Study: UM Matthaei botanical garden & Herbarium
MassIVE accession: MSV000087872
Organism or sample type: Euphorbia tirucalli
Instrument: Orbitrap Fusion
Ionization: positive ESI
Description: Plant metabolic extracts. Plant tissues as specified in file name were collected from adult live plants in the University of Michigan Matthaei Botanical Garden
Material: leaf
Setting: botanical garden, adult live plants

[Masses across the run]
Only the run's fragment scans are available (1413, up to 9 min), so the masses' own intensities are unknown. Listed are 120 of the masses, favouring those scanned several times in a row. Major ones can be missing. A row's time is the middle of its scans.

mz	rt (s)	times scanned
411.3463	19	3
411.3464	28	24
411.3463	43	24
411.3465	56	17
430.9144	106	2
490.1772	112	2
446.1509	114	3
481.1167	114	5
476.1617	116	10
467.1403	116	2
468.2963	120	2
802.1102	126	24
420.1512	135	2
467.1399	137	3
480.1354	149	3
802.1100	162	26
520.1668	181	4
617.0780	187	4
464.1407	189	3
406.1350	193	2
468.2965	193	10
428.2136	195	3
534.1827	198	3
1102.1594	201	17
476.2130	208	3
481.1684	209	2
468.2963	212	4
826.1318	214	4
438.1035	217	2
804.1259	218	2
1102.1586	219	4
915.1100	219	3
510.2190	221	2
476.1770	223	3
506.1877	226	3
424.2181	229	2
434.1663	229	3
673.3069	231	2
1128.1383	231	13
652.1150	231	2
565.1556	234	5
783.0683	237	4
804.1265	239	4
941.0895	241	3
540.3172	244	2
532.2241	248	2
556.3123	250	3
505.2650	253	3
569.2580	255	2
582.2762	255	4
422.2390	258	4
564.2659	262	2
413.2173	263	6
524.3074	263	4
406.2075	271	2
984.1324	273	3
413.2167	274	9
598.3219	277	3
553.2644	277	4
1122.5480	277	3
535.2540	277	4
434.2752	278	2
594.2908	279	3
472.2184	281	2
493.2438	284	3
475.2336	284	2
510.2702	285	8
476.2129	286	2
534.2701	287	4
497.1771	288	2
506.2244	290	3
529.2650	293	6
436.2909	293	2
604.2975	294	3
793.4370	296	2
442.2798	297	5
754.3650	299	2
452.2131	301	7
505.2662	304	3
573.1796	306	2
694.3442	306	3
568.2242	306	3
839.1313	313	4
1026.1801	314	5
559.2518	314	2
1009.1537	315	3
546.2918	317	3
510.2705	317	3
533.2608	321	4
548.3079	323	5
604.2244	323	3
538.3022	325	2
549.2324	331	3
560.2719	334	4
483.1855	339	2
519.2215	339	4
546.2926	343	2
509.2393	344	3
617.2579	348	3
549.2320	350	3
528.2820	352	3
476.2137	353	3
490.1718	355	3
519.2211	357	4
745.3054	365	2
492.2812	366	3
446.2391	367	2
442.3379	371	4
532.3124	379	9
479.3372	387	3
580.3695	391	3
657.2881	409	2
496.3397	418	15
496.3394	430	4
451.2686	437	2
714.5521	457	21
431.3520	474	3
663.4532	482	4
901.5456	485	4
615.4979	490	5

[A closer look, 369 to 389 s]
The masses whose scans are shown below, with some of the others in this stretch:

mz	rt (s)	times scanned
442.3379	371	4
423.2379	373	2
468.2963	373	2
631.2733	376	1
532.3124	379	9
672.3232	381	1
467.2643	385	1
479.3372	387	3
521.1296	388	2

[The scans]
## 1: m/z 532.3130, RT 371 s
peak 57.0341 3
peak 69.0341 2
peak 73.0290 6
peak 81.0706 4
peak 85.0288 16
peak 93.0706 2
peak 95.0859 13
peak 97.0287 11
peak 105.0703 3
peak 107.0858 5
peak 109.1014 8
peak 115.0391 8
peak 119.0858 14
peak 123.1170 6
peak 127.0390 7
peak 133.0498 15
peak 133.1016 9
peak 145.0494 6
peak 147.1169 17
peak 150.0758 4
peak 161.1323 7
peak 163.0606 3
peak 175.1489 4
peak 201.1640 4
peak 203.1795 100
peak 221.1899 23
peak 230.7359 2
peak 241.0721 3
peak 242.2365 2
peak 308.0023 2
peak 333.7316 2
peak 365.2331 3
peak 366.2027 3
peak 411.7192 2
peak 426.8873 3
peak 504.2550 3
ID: Ion C26H46NO10+, likely [M+NH4]+ of C26H42O10; structure open. Class: Prenol lipids.
Assigned peaks: 73.0290 C3H5O2+ | 81.0706 C6H9+ | 85.0288 C4H5O2+ | 95.0859 C7H11+ | 97.0287 C5H5O2+ | 107.0858 C8H11+ | 109.1014 C8H13+ | 115.0391 C5H7O3+ | 119.0858 C9H11+ | 123.1170 C9H15+ | 133.0498 C5H9O4+ | 133.1016 C10H13+ | 145.0494 C6H9O4+ | 147.1169 C11H15+ | 161.1323 C12H17+ | 201.1640 C15H21+ | 203.1795 C15H23+ | 221.1899 C15H25O+

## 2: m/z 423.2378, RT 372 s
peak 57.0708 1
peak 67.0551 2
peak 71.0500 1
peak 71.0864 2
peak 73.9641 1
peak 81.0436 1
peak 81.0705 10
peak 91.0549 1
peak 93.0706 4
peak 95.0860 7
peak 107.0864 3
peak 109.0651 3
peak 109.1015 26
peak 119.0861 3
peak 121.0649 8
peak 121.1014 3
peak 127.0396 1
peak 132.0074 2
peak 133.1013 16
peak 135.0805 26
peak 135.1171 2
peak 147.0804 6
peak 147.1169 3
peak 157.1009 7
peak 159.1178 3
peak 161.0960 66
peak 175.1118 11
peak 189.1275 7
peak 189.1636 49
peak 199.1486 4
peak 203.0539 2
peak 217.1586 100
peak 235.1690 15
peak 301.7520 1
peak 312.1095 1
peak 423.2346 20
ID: Ion C23H35O7+, likely [M+H]+ of C23H34O7; structure open.
Assigned peaks: 81.0705 C6H9+ | 95.0860 C7H11+ | 109.1015 C8H13+ | 121.0649 C8H9O+ | 133.1013 C10H13+ | 135.0805 C9H11O+ | 147.0804 C10H11O+ | 157.1009 C12H13+ | 161.0960 C11H13O+ | 175.1118 C12H15O+ | 189.1275 C13H17O+ | 189.1636 C14H21+ | 217.1586 C15H21O+ | 235.1690 C15H23O2+ | 423.2346 precursor

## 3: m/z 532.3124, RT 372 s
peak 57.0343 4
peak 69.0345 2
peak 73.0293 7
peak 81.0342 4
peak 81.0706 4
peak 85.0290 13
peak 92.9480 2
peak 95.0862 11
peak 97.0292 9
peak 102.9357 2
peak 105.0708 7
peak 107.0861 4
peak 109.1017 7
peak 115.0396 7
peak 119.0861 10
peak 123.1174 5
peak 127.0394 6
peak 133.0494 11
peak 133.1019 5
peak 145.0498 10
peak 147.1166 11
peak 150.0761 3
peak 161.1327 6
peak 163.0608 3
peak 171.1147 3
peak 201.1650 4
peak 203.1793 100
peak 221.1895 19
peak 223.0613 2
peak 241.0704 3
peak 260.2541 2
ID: Ion C26H46NO10+, likely [M+NH4]+ of C26H42O10; structure open.
Assigned peaks: 73.0293 C3H5O2+ | 81.0342 C5H5O+ | 85.0290 C4H5O2+ | 95.0862 C7H11+ | 97.0292 C5H5O2+ | 105.0708 C8H9+ | 107.0861 C8H11+ | 109.1017 C8H13+ | 115.0396 C5H7O3+ | 119.0861 C9H11+ | 123.1174 C9H15+ | 133.0494 C5H9O4+ | 133.1019 C10H13+ | 145.0498 C6H9O4+ | 147.1166 C11H15+ | 161.1327 C12H17+ | 203.1793 C15H23+ | 221.1895 C15H25O+

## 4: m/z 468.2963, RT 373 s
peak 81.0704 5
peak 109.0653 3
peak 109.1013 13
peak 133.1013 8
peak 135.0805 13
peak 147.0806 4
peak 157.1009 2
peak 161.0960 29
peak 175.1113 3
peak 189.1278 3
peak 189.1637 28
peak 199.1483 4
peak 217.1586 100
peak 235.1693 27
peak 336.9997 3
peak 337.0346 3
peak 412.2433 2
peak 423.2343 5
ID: Ion C25H42NO7+, likely [M+NH4]+ of C25H38O7; structure open. Class: Prenol lipids.
Assigned peaks: 81.0704 C6H9+ | 109.1013 C8H13+ | 133.1013 C10H13+ | 135.0805 C9H11O+ | 147.0806 C10H11O+ | 161.0960 C11H13O+ | 189.1637 C14H21+ | 217.1586 C15H21O+ | 235.1693 C15H23O2+

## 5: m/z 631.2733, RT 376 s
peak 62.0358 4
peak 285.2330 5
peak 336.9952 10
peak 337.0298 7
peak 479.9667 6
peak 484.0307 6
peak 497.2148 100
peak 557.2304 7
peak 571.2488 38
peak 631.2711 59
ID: Best ion formula, uncertain: C31H44NaO12+.
Assigned peaks: 497.2148 C26H34NaO8+ | 631.2711 precursor

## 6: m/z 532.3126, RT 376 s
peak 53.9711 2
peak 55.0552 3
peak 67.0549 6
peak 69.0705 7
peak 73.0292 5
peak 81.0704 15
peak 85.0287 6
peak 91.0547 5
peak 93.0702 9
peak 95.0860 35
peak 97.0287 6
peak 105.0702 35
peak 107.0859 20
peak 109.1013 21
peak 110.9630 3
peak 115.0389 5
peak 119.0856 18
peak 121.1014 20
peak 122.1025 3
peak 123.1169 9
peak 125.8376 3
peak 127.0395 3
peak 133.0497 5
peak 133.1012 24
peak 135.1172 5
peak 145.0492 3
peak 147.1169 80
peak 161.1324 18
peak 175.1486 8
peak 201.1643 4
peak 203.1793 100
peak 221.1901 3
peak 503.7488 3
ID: Ion C26H46NO10+, likely [M+NH4]+ of C26H42O10; structure open. Class: Prenol lipids.
Assigned peaks: 67.0549 C5H7+ | 69.0705 C5H9+ | 73.0292 C3H5O2+ | 81.0704 C6H9+ | 85.0287 C4H5O2+ | 91.0547 C7H7+ | 93.0702 C7H9+ | 95.0860 C7H11+ | 97.0287 C5H5O2+ | 105.0702 C8H9+ | 107.0859 C8H11+ | 109.1013 C8H13+ | 115.0389 C5H7O3+ | 119.0856 C9H11+ | 121.1014 C9H13+ | 123.1169 C9H15+ | 133.0497 C5H9O4+ | 133.1012 C10H13+ | 135.1172 C10H15+ | 147.1169 C11H15+ | 161.1324 C12H17+ | 175.1486 C13H19+ | 203.1793 C15H23+

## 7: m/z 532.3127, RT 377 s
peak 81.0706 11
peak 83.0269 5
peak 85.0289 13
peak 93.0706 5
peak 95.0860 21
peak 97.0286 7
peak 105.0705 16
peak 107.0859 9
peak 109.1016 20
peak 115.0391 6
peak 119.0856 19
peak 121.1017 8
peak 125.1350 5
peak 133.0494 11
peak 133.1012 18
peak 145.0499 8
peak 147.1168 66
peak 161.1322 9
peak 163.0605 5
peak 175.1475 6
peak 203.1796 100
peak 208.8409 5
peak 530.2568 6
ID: Ion C26H46NO10+, likely [M+NH4]+ of C26H42O10; structure open.
Assigned peaks: 81.0706 C6H9+ | 85.0289 C4H5O2+ | 93.0706 C7H9+ | 95.0860 C7H11+ | 97.0286 C5H5O2+ | 105.0705 C8H9+ | 107.0859 C8H11+ | 109.1016 C8H13+ | 115.0391 C5H7O3+ | 119.0856 C9H11+ | 121.1017 C9H13+ | 133.0494 C5H9O4+ | 133.1012 C10H13+ | 145.0499 C6H9O4+ | 147.1168 C11H15+ | 161.1322 C12H17+ | 163.0605 C6H11O5+ | 203.1796 C15H23+

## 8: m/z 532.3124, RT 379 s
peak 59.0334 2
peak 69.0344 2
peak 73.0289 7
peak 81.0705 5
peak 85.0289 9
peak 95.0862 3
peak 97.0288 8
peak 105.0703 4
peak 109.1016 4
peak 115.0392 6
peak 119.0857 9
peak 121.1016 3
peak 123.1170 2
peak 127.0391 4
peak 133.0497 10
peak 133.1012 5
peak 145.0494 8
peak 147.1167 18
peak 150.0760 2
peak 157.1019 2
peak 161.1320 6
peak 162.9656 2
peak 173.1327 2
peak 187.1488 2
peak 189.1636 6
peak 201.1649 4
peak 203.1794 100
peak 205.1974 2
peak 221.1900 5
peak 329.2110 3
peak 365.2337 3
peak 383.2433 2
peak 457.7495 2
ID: Ion C26H46NO10+, likely [M+NH4]+ of C26H42O10; structure open.
Assigned peaks: 73.0289 C3H5O2+ | 81.0705 C6H9+ | 85.0289 C4H5O2+ | 97.0288 C5H5O2+ | 109.1016 C8H13+ | 115.0392 C5H7O3+ | 119.0857 C9H11+ | 133.0497 C5H9O4+ | 133.1012 C10H13+ | 145.0494 C6H9O4+ | 147.1167 C11H15+ | 161.1320 C12H17+ | 189.1636 C14H21+ | 201.1649 C15H21+ | 203.1794 C15H23+ | 221.1900 C15H25O+

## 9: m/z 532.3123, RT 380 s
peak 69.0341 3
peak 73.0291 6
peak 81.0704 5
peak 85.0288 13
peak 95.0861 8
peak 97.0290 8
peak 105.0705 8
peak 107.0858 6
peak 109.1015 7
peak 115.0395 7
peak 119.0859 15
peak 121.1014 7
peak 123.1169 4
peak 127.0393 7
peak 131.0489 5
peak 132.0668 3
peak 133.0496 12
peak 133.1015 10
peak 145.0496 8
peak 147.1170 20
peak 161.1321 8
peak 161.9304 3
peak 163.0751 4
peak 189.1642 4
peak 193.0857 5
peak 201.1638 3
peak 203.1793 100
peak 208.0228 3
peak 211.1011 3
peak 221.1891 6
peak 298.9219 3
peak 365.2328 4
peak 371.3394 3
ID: Ion C26H46NO10+, likely [M+NH4]+ of C26H42O10; structure open.
Assigned peaks: 73.0291 C3H5O2+ | 81.0704 C6H9+ | 85.0288 C4H5O2+ | 95.0861 C7H11+ | 97.0290 C5H5O2+ | 105.0705 C8H9+ | 107.0858 C8H11+ | 109.1015 C8H13+ | 115.0395 C5H7O3+ | 119.0859 C9H11+ | 121.1014 C9H13+ | 123.1169 C9H15+ | 131.0489 C9H7O+ | 133.0496 C5H9O4+ | 133.1015 C10H13+ | 145.0496 C6H9O4+ | 147.1170 C11H15+ | 161.1321 C12H17+ | 163.0751 C10H11O2+ | 189.1642 C14H21+ | 193.0857 C11H13O3+ | 203.1793 C15H23+

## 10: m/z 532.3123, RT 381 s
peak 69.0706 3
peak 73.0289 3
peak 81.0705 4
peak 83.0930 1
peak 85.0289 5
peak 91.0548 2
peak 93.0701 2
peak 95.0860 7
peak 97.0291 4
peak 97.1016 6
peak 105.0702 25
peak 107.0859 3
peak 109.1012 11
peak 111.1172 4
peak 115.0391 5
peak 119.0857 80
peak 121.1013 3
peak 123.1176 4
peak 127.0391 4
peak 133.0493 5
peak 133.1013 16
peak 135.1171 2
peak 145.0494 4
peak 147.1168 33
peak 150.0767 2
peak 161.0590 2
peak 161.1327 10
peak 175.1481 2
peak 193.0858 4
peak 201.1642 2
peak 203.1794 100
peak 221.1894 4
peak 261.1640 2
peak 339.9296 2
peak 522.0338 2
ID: Ion C26H46NO10+, likely [M+NH4]+ of C26H42O10; structure open. Class: Prenol lipids.
Assigned peaks: 85.0289 C4H5O2+ | 95.0860 C7H11+ | 97.1016 C7H13+ | 105.0702 C8H9+ | 109.1012 C8H13+ | 115.0391 C5H7O3+ | 119.0857 C9H11+ | 133.0493 C5H9O4+ | 133.1013 C10H13+ | 145.0494 C6H9O4+ | 147.1168 C11H15+ | 161.1327 C12H17+ | 203.1794 C15H23+

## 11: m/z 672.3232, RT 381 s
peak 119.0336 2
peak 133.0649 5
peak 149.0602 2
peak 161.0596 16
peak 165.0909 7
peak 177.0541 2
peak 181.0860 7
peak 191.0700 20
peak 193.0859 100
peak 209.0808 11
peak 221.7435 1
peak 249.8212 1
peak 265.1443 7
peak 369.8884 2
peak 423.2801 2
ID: Ion C32H50NO14+, likely [M+NH4]+ of C32H46O14; structure open.
Assigned peaks: 133.0649 C9H9O+ | 161.0596 C10H9O2+ | 165.0909 C10H13O2+ | 181.0860 C10H13O3+ | 191.0700 C11H11O3+ | 193.0859 C11H13O3+ | 209.0808 C11H13O4+ | 265.1443 C15H21O4+

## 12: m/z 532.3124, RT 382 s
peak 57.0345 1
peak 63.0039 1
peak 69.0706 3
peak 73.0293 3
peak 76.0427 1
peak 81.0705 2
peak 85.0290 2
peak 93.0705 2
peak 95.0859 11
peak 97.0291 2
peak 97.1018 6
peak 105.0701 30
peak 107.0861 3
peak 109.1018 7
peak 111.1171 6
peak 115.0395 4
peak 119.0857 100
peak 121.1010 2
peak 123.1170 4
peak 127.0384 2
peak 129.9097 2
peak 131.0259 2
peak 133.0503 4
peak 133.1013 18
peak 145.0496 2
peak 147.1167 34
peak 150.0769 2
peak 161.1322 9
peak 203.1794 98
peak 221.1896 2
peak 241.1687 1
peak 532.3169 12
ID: Ion C26H46NO10+, likely [M+NH4]+ of C26H42O10; structure open.
Assigned peaks: 95.0859 C7H11+ | 97.1018 C7H13+ | 105.0701 C8H9+ | 109.1018 C8H13+ | 111.1171 C8H15+ | 119.0857 C9H11+ | 133.0503 C5H9O4+ | 133.1013 C10H13+ | 147.1167 C11H15+ | 161.1322 C12H17+ | 203.1794 C15H23+ | 532.3169 precursor

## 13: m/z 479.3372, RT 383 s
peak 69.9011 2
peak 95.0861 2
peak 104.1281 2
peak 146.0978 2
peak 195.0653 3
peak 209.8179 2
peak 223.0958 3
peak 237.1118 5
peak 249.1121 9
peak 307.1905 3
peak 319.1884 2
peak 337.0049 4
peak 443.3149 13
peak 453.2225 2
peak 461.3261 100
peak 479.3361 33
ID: Ion C28H47O6+, likely [M+H]+ of C28H46O6; structure open.
Assigned peaks: 237.1118 C13H17O4+ | 249.1121 C14H17O4+ | 443.3149 C28H43O4+ (2 H2O lost) | 461.3261 C28H45O5+ (H2O lost) | 479.3361 precursor

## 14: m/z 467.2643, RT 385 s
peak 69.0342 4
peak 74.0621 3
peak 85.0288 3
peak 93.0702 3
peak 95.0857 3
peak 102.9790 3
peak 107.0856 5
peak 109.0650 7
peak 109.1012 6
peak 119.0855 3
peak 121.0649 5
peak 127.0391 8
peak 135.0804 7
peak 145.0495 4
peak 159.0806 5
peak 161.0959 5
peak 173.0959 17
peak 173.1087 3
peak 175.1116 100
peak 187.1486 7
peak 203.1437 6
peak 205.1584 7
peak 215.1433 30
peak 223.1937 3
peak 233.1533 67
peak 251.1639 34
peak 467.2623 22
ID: Best ion formula, uncertain: C25H39O8+.
Assigned peaks: 69.0342 C4H5O+ | 107.0856 C8H11+ | 109.0650 C7H9O+ | 109.1012 C8H13+ | 121.0649 C8H9O+ | 135.0804 C9H11O+ | 159.0806 C11H11O+ | 161.0959 C11H13O+ | 173.0959 C12H13O+ | 175.1116 C12H15O+ | 187.1486 C14H19+ | 203.1437 C14H19O+ | 205.1584 C14H21O+ | 215.1433 C15H19O+ | 233.1533 C15H21O2+ | 251.1639 C15H23O3+ | 467.2623 precursor

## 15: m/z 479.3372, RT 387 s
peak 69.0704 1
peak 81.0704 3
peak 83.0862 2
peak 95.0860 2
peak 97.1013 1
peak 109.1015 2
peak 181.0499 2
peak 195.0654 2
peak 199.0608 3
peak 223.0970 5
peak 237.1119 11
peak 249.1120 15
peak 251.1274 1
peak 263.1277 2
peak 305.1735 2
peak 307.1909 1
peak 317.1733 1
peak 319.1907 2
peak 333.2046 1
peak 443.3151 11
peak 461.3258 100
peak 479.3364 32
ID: Ion formula C28H47O6+; adduct and structure open.
Assigned peaks: 223.0970 C12H15O4+ | 237.1119 C13H17O4+ | 249.1120 C14H17O4+ | 443.3151 C28H43O4+ (2 H2O lost) | 461.3258 C28H45O5+ (H2O lost) | 479.3364 precursor

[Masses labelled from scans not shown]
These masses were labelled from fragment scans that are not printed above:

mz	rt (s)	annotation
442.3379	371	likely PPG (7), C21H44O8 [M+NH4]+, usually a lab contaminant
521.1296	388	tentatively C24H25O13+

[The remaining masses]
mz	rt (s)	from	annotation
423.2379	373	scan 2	probably C23H34O7 [M+H]+
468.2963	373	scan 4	probably C25H38O7 [M+NH4]+
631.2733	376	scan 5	tentatively C31H44NaO12+
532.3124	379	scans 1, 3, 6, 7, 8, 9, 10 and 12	probably C26H42O10 [M+NH4]+
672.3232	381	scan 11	probably C32H46O14 [M+NH4]+
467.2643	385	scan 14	tentatively C25H39O8+
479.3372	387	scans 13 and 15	probably C28H46O6 [M+H]+